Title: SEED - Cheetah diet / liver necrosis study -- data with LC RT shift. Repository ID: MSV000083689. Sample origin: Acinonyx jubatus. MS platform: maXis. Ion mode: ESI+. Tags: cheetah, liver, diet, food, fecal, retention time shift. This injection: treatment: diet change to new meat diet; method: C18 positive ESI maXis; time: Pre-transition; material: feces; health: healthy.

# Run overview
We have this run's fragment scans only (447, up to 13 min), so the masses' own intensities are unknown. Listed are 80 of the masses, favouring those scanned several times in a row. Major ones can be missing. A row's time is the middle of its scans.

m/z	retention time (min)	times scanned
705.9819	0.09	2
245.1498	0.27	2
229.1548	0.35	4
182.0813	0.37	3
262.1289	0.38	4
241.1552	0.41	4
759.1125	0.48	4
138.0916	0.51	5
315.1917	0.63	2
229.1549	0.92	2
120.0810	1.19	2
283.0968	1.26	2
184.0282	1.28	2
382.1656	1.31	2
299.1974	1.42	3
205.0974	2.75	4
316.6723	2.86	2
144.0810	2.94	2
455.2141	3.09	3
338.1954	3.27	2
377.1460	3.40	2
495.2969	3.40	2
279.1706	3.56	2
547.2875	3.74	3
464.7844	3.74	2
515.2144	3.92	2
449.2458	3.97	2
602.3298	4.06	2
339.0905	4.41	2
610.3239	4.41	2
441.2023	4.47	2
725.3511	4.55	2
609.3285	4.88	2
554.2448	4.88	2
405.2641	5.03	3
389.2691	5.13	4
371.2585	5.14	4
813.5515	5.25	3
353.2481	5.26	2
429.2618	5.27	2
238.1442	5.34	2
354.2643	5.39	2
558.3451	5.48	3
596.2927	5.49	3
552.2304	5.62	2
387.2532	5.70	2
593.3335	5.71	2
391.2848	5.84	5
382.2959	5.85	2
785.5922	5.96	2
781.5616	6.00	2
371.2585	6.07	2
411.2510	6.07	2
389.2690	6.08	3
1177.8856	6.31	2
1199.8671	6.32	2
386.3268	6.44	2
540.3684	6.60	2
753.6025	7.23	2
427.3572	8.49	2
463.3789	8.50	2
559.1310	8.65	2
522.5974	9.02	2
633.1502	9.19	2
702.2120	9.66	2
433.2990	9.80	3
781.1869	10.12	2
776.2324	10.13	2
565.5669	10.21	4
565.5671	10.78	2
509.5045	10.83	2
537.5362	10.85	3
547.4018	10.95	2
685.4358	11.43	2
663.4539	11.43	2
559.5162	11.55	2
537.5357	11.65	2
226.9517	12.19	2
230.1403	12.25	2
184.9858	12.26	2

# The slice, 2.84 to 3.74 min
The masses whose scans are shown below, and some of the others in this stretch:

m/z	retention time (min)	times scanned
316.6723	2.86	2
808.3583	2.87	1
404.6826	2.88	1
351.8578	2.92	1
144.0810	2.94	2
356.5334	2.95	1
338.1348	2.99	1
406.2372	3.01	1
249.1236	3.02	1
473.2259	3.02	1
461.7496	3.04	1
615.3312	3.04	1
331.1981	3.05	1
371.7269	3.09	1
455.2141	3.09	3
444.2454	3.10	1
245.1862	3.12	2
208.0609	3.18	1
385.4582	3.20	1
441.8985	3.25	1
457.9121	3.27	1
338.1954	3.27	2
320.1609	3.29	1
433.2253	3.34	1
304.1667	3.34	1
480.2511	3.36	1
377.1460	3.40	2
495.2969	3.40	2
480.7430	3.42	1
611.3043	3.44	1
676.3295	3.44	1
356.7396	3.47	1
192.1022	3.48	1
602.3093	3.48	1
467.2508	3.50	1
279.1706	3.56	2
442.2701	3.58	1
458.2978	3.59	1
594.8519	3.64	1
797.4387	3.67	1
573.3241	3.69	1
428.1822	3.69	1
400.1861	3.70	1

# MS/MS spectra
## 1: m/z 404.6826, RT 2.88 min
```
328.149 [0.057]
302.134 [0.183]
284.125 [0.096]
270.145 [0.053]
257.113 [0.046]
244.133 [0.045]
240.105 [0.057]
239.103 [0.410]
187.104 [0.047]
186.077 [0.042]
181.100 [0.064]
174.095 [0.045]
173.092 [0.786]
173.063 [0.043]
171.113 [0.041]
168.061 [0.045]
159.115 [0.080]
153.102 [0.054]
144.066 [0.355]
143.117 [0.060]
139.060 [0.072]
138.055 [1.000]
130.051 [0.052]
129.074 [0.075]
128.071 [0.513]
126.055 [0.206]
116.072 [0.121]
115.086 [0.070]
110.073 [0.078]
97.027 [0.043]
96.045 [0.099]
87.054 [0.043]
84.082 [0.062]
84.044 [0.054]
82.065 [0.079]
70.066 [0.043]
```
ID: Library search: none. No confident formula. Small ions: 144.066 C6H10NO3+, 128.071 C6H10NO2+, 126.055 C6H8NO2+, 96.045 C5H6NO+, 84.044 C4H6NO+, 82.065 C5H8N+.

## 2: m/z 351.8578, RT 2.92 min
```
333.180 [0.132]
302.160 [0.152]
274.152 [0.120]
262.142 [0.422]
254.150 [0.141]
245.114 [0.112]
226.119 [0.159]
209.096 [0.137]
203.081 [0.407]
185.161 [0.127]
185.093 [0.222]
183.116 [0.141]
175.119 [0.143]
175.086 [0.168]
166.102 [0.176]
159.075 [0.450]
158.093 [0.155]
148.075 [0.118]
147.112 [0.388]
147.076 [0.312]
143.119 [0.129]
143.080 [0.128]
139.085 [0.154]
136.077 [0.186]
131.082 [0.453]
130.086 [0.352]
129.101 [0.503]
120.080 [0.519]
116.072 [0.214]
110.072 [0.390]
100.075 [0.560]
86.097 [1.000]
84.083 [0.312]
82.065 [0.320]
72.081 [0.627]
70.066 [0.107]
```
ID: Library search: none. No confident formula. Small ions: 147.076 C5H11N2O3+, 131.082 C5H11N2O2+, 130.086 C6H12NO2+, 110.072 C5H8N3+, 86.097 C5H12N+, 82.065 C5H8N+, 72.081 C4H10N+. Often a marker: 110.072 (histidine immonium), 86.097 (leucine or isoleucine immonium); isomers are possible.

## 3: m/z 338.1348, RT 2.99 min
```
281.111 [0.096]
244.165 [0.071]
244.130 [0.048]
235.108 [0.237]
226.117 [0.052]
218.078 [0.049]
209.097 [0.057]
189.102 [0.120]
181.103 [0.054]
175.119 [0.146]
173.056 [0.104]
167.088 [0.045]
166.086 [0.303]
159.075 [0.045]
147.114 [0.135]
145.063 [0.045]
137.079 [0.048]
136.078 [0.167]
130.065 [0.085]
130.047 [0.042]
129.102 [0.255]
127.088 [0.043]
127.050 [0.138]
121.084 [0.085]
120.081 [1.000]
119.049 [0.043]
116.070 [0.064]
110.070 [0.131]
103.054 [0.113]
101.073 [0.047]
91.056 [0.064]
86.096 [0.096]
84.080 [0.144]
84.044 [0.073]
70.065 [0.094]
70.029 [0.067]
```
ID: Likely formula C15H19N3O6 ([M+H]+, ion C15H20N3O6+). Estimated probability 0.81.
Fragment ions: 235.108: C12H15N2O3+; 189.102: C11H13N2O+; 173.056: C6H9N2O4+; 166.086: C9H12NO2+; 147.114: C6H15N2O2+; 130.065: C9H8N+; 129.102: C6H13N2O+; 127.050: C5H7N2O2+; 120.081: C8H10N+; 119.049: C8H7O+; 103.054: C8H7+; 86.096: C5H12N+; 84.080: C5H10N+; 84.044: C4H6NO+; 70.065: C4H8N+; 70.029: C3H4NO+
Ranked candidates for C15H19N3O6 [M+H]+: Asp-Gly-Phe, NC(CC(=O)O)C(=O)NCC(=O)NC(Cc1ccccc1)C(=O)O 0.15; Gly-Asp-Phe, NCC(=O)NC(CC(=O)O)C(=O)NC(Cc1ccccc1)C(=O)O 0.06; something else 0.79

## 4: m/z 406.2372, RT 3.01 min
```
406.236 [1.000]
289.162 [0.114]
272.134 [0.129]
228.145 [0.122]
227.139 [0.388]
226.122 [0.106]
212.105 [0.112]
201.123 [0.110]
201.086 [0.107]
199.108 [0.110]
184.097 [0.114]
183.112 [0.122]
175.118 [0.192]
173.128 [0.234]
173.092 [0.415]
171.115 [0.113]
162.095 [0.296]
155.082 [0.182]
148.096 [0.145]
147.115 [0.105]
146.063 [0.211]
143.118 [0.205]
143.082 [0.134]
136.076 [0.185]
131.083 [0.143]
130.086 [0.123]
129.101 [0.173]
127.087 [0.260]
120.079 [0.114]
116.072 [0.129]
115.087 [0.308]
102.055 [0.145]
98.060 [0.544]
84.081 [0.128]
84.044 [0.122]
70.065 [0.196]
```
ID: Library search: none. No confident formula. Small ions: 155.082 C7H11N2O2+, 143.118 C7H15N2O+, 143.082 C6H11N2O2+, 136.076 C8H10NO+, 130.086 C6H12NO2+, 127.087 C6H11N2O+, 115.087 C5H11N2O+, 102.055 C4H8NO2+, 84.081 C5H10N+, 84.044 C4H6NO+, 70.065 C4H8N+. Often a marker: 136.076 (tyrosine immonium), 84.081 (lysine or pipecolate immonium), 84.044 (glutamate or glutamine fragment); isomers are possible.

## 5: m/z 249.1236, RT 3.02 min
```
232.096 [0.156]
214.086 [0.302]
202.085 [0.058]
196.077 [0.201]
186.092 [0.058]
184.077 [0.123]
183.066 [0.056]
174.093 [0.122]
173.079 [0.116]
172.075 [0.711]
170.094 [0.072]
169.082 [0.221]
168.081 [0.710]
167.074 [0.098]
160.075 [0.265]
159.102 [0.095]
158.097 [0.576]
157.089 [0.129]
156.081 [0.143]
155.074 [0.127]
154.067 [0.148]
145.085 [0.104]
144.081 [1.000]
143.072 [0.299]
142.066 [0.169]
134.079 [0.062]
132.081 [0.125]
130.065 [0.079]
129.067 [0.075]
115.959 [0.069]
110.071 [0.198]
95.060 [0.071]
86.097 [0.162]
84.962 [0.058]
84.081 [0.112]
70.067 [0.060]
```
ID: Likely formula C13H16N2O3 ([M+H]+, ion C13H17N2O3+). Estimated probability 0.81.
Fragment ions: 196.077: C13H10NO+ loss of 2 H2O + NH3; 186.092: C12H12NO+ loss of CH5NO2; 174.093: C11H12NO+ loss of C2H5NO2; 172.075: C11H10NO+ loss of C2H7NO2; 168.081: C12H10N+; 160.075: C10H10NO+ loss of C3H7NO2; 158.097: C11H12N+ loss of C2H5NO3; 157.089: C11H11N+•; 156.081: C11H10N+ loss of C2H7NO3; 155.074: C11H9N+•; 144.081: C10H10N+; 142.066: C10H8N+; 132.081: C9H10N+; 130.065: C9H8N+; 129.067: C5H9N2O2+; 95.060: C5H7N2+; 86.097: C5H12N+; 84.081: C5H10N+
Ranked candidates for C13H16N2O3 [M+H]+: 2-amino-3-[2-(2-hydroxyethyl)-1H-indol-3-yl]propanoic acid, NC(Cc1c(CCO)[nH]c2ccccc12)C(=O)O 0.26; NC(CC12COCC1Nc1ccccc12)C(=O)O 0.06; NC(CC12CCOC1Nc1ccccc12)C(=O)O 0.04; NC(CC12OCCC1Nc1ccccc12)C(=O)O 0.04; something else 0.60

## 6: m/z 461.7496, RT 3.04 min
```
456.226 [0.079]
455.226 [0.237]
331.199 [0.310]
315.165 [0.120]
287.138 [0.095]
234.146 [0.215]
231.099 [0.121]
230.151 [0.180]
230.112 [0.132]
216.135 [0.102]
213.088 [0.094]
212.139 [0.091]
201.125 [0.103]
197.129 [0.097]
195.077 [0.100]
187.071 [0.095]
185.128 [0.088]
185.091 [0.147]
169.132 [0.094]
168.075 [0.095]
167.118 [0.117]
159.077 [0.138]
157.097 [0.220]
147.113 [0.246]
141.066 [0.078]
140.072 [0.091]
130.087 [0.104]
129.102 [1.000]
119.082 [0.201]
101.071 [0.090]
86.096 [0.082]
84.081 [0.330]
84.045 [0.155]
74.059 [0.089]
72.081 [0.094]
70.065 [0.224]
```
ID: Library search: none. No confident formula. Small ions: 167.118 C9H15N2O+, 157.097 C7H13N2O2+, 147.113 C6H15N2O2+, 141.066 C6H9N2O2+, 129.102 C6H13N2O+, 119.082 C4H11N2O2+, 101.071 C4H9N2O+, 84.081 C5H10N+, 84.045 C4H6NO+, 72.081 C4H10N+, 70.065 C4H8N+. Often a marker: 84.081 (lysine or pipecolate immonium), 84.045 (glutamate or glutamine fragment), 70.065 (proline immonium); isomers are possible.

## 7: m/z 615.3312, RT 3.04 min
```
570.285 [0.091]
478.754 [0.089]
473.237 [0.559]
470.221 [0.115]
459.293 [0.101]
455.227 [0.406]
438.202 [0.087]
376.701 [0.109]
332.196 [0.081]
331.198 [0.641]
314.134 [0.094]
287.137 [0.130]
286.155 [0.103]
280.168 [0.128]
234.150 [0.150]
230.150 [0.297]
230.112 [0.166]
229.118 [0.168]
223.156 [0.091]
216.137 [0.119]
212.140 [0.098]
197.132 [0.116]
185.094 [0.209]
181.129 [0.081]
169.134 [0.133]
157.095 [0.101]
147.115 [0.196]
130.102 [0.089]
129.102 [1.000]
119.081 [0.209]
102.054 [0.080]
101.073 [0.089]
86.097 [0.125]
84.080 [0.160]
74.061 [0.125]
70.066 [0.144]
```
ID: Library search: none. No confident formula. Small ions: 169.134 C9H17N2O+, 129.102 C6H13N2O+, 86.097 C5H12N+, 84.080 C5H10N+, 74.061 C3H8NO+, 70.066 C4H8N+. Often a marker: 84.080 (lysine or pipecolate immonium); isomers are possible.

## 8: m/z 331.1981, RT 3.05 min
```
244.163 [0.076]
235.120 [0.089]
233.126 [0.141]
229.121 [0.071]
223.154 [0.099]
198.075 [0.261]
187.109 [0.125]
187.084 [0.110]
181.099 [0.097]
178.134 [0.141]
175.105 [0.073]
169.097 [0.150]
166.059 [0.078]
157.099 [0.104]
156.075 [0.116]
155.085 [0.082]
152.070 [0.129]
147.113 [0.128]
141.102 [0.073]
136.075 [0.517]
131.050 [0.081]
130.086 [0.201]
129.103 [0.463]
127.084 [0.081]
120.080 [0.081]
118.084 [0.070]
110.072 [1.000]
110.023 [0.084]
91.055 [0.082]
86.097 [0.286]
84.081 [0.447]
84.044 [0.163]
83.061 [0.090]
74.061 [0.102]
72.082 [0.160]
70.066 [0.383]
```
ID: Tentatively Asn-Val-Val, CC(C)C(NC(=O)C(NC(=O)C(N)CC(N)=O)C(C)C)C(=O)O or a related isomer (C14H26N4O5, [M+H]+). A better scan would help confirm this. Estimated probability 0.56.
Fragment ions: 235.120: C11H15N4O2+; 223.154: C10H23O5+; 198.075: C7H10N4O3+•; 187.109: C8H15N2O3+; 187.084: C6H11N4O3+; 178.134: C10H16N3+; 169.097: C8H13N2O2+; 155.085: C12H11+; 152.070: C8H10NO2+; 147.113: C6H15N2O2+; 141.102: C7H13N2O+; 136.075: C8H10NO+; 131.050: C9H7O+; 130.086: C6H12NO2+; 120.080: C8H10N+; 110.072: C5H8N3+; 91.055: C7H7+; 86.097: C5H12N+; 84.081: C5H10N+; 84.044: C4H6NO+; 83.061: C4H7N2+; 74.061: C3H8NO+; 72.082: C4H10N+; 70.066: C4H8N+

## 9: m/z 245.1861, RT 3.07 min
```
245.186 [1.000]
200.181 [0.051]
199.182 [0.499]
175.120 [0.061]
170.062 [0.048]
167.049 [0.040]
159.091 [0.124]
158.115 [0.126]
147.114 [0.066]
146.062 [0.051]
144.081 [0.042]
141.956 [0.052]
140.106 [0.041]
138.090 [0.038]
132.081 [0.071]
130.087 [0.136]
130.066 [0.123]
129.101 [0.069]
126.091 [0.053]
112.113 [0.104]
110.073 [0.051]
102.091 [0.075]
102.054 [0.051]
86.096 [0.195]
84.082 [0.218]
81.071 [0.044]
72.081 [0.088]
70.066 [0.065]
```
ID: Likely formula C12H24N2O3 ([M+H]+, ion C12H25N2O3+). Estimated probability 0.80. Class: Carboxylic acids and derivatives.
Fragment ions: 245.186: precursor; 199.182: C11H23N2O+ loss of CH2O2; 140.106: C8H14NO+; 132.081: C9H10N+; 130.087: C6H12NO2+; 130.066: C9H8N+; 126.091: C7H12NO+; 102.091: C5H12NO+; 86.096: C5H12N+; 81.071: C6H9+; 72.081: C4H10N+

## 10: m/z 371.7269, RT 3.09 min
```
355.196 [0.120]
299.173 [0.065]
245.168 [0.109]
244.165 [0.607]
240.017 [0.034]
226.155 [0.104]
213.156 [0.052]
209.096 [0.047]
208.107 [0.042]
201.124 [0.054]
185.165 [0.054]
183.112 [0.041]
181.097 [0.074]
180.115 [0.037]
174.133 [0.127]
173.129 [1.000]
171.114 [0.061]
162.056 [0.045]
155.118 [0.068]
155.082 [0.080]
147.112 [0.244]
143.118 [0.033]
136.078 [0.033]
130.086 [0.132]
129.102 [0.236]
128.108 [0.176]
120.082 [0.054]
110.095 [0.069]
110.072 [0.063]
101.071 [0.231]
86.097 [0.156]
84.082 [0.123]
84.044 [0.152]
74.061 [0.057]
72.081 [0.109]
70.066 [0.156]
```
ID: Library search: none. No confident formula. Small ions: 155.118 C8H15N2O+, 155.082 C7H11N2O2+, 147.112 C6H15N2O2+, 130.086 C6H12NO2+, 101.071 C4H9N2O+, 86.097 C5H12N+, 84.082 C5H10N+, 84.044 C4H6NO+, 72.081 C4H10N+. Often a marker: 86.097 (leucine or isoleucine immonium), 84.044 (glutamate or glutamine fragment); isomers are possible.

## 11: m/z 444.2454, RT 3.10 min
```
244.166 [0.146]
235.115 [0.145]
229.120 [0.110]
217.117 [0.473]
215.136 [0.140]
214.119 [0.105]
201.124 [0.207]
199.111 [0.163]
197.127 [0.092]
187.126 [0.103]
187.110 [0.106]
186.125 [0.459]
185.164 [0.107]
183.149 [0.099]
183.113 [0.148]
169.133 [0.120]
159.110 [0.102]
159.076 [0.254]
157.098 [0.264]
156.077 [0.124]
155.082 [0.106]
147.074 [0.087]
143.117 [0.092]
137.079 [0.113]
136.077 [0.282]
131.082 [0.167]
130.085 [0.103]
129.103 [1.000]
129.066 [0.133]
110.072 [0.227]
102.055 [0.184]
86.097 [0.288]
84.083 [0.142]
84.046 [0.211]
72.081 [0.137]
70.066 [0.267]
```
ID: Likely formula C19H33N5O7 ([M+H]+, ion C19H34N5O7+). Estimated probability 0.80.
Fragment ions: 244.166: C11H22N3O3+; 229.120: C13H15N3O+•; 214.119: C9H16N3O3+; 201.124: C9H17N2O3+; 199.111: C12H13N3+•; 187.110: C11H13N3+•; 186.125: C8H16N3O2+; 185.164: C10H21N2O+; 183.113: C9H15N2O2+; 159.076: C6H11N2O3+; 157.098: C7H13N2O2+; 156.077: C6H10N3O2+; 155.082: C7H11N2O2+; 136.077: C8H10NO+; 131.082: C5H11N2O2+; 129.103: C6H13N2O+; 129.066: C5H9N2O2+; 110.072: C5H8N3+; 102.055: C4H8NO2+; 86.097: C5H12N+; 72.081: C4H10N+; 70.066: C4H8N+

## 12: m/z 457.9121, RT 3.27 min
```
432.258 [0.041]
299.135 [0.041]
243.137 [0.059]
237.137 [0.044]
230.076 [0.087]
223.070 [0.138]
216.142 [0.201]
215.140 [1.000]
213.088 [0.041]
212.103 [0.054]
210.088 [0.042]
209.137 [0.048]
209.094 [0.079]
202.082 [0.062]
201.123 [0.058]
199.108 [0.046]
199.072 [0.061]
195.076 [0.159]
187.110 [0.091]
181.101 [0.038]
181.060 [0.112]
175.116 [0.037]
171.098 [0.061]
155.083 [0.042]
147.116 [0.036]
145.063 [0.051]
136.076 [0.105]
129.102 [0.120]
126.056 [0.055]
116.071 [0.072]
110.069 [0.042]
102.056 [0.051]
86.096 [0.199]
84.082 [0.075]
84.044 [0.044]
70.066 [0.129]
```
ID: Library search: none. No confident formula. Small ions: 136.076 C8H10NO+, 126.056 C6H8NO2+, 116.071 C5H10NO2+, 86.096 C5H12N+, 70.066 C4H8N+. Often a marker: 86.096 (leucine or isoleucine immonium); isomers are possible.

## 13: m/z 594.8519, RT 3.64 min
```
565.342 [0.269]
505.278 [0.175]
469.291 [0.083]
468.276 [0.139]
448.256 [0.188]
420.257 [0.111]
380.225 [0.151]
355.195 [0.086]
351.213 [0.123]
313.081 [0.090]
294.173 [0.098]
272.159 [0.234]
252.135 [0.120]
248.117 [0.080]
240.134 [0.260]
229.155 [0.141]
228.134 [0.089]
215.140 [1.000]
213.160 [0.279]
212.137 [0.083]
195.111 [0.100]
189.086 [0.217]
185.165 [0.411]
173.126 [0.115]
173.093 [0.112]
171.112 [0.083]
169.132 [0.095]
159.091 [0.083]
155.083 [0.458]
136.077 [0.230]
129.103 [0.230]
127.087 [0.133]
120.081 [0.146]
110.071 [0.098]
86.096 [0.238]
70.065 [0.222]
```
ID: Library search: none. No confident formula. Small ions: 127.087 C6H11N2O+, 120.081 C8H10N+, 86.096 C5H12N+, 70.065 C4H8N+. Often a marker: 86.096 (leucine or isoleucine immonium), 70.065 (proline immonium); isomers are possible.

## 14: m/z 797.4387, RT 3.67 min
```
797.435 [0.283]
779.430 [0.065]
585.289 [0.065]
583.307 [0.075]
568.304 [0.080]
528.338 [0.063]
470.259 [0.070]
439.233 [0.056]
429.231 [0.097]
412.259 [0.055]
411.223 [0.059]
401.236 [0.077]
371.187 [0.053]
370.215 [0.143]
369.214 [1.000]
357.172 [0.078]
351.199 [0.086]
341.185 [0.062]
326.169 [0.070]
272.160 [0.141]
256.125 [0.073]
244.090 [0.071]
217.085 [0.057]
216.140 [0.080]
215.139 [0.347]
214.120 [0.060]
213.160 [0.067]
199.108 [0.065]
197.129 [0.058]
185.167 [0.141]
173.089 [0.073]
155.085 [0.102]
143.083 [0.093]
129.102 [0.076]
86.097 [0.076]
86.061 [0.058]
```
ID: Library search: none. No confident formula. Small ions: 155.085 C12H11+, 129.102 C6H13N2O+, 86.061 C4H8NO+.

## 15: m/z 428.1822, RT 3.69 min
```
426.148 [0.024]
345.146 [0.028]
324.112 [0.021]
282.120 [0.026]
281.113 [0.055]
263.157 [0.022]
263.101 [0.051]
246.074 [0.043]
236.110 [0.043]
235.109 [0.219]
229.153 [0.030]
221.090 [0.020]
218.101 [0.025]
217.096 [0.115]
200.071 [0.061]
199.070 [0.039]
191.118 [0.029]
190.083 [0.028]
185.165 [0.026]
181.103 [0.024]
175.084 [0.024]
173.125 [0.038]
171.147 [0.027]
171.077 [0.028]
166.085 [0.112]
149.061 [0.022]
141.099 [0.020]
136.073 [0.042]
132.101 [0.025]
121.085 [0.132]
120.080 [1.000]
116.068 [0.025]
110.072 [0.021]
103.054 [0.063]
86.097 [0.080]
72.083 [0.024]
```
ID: Tentatively Phe-Asp-Phe, NC(Cc1ccccc1)C(=O)NC(CC(=O)O)C(=O)NC(Cc1ccccc1)C(=O)O or a related isomer (C22H25N3O6, [M+H]+). Estimated probability 0.63.
Fragment ions: 281.113: C13H17N2O5+; 235.109: C12H15N2O3+; 200.071: C12H10NO2+; 120.080: C8H10N+; 103.054: C8H7+; 86.097: C5H12N+

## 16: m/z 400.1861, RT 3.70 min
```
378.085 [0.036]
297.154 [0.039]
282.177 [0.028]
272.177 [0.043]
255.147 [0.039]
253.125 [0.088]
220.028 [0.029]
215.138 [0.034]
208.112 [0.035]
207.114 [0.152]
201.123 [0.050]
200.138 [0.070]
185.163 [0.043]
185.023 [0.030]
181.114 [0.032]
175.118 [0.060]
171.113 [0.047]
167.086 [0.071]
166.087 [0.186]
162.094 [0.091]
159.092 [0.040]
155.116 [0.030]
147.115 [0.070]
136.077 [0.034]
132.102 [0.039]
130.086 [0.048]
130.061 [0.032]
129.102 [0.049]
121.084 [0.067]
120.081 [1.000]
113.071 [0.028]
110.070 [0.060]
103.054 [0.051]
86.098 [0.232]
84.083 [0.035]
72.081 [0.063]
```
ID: [M+H]+ of C21H25N3O5; probably Phe-Ser-Phe, NC(Cc1ccccc1)C(=O)NC(CO)C(=O)NC(Cc1ccccc1)C(=O)O or a near isomer. Estimated probability 0.71. Class: Polypeptides.
Fragment ions: 272.177: C16H22N3O+; 207.114: C11H15N2O2+; 201.123: C9H17N2O3+; 171.113: C8H15N2O2+; 167.086: C13H11+; 166.087: C9H12NO2+; 159.092: C10H11N2+; 130.086: C6H12NO2+; 129.102: C6H13N2O+; 120.081: C8H10N+; 103.054: C8H7+; 72.081: C4H10N+

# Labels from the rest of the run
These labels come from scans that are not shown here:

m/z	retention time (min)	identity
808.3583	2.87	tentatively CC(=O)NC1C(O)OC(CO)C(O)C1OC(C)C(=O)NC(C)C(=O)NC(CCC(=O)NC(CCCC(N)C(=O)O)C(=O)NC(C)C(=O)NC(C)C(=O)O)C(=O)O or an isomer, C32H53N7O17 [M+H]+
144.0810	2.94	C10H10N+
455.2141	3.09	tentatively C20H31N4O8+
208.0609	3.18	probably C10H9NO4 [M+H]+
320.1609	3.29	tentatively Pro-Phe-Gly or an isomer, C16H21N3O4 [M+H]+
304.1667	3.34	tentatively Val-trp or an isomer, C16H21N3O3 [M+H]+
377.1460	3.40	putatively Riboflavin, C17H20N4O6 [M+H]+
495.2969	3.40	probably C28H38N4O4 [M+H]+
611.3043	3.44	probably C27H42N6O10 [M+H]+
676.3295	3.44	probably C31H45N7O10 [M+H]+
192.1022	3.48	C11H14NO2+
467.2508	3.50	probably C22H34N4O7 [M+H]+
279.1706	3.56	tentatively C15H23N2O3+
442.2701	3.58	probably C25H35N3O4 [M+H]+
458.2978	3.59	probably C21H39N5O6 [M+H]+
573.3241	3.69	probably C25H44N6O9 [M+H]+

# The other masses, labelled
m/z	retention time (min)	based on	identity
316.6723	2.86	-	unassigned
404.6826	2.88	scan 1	unassigned
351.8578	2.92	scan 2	unassigned
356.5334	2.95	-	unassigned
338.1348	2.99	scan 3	probably C15H19N3O6 [M+H]+
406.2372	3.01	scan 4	unassigned
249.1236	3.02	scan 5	probably C13H16N2O3 [M+H]+
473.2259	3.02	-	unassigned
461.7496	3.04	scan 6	unassigned
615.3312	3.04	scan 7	unassigned
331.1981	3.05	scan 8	tentatively Asn-Val-Val or an isomer, C14H26N4O5 [M+H]+
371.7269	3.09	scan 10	unassigned
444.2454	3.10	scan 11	probably C19H33N5O7 [M+H]+
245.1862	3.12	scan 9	probably C12H24N2O3 [M+H]+
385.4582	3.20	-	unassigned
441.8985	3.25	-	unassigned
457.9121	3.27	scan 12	unassigned
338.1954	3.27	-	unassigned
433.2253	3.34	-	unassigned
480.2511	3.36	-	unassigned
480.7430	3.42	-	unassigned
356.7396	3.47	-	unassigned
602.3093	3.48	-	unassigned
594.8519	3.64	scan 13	unassigned
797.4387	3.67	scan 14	unassigned
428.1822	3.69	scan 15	tentatively Phe-Asp-Phe or an isomer, C22H25N3O6 [M+H]+
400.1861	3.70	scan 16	likely Phe-Ser-Phe or an isomer, C21H25N3O5 [M+H]+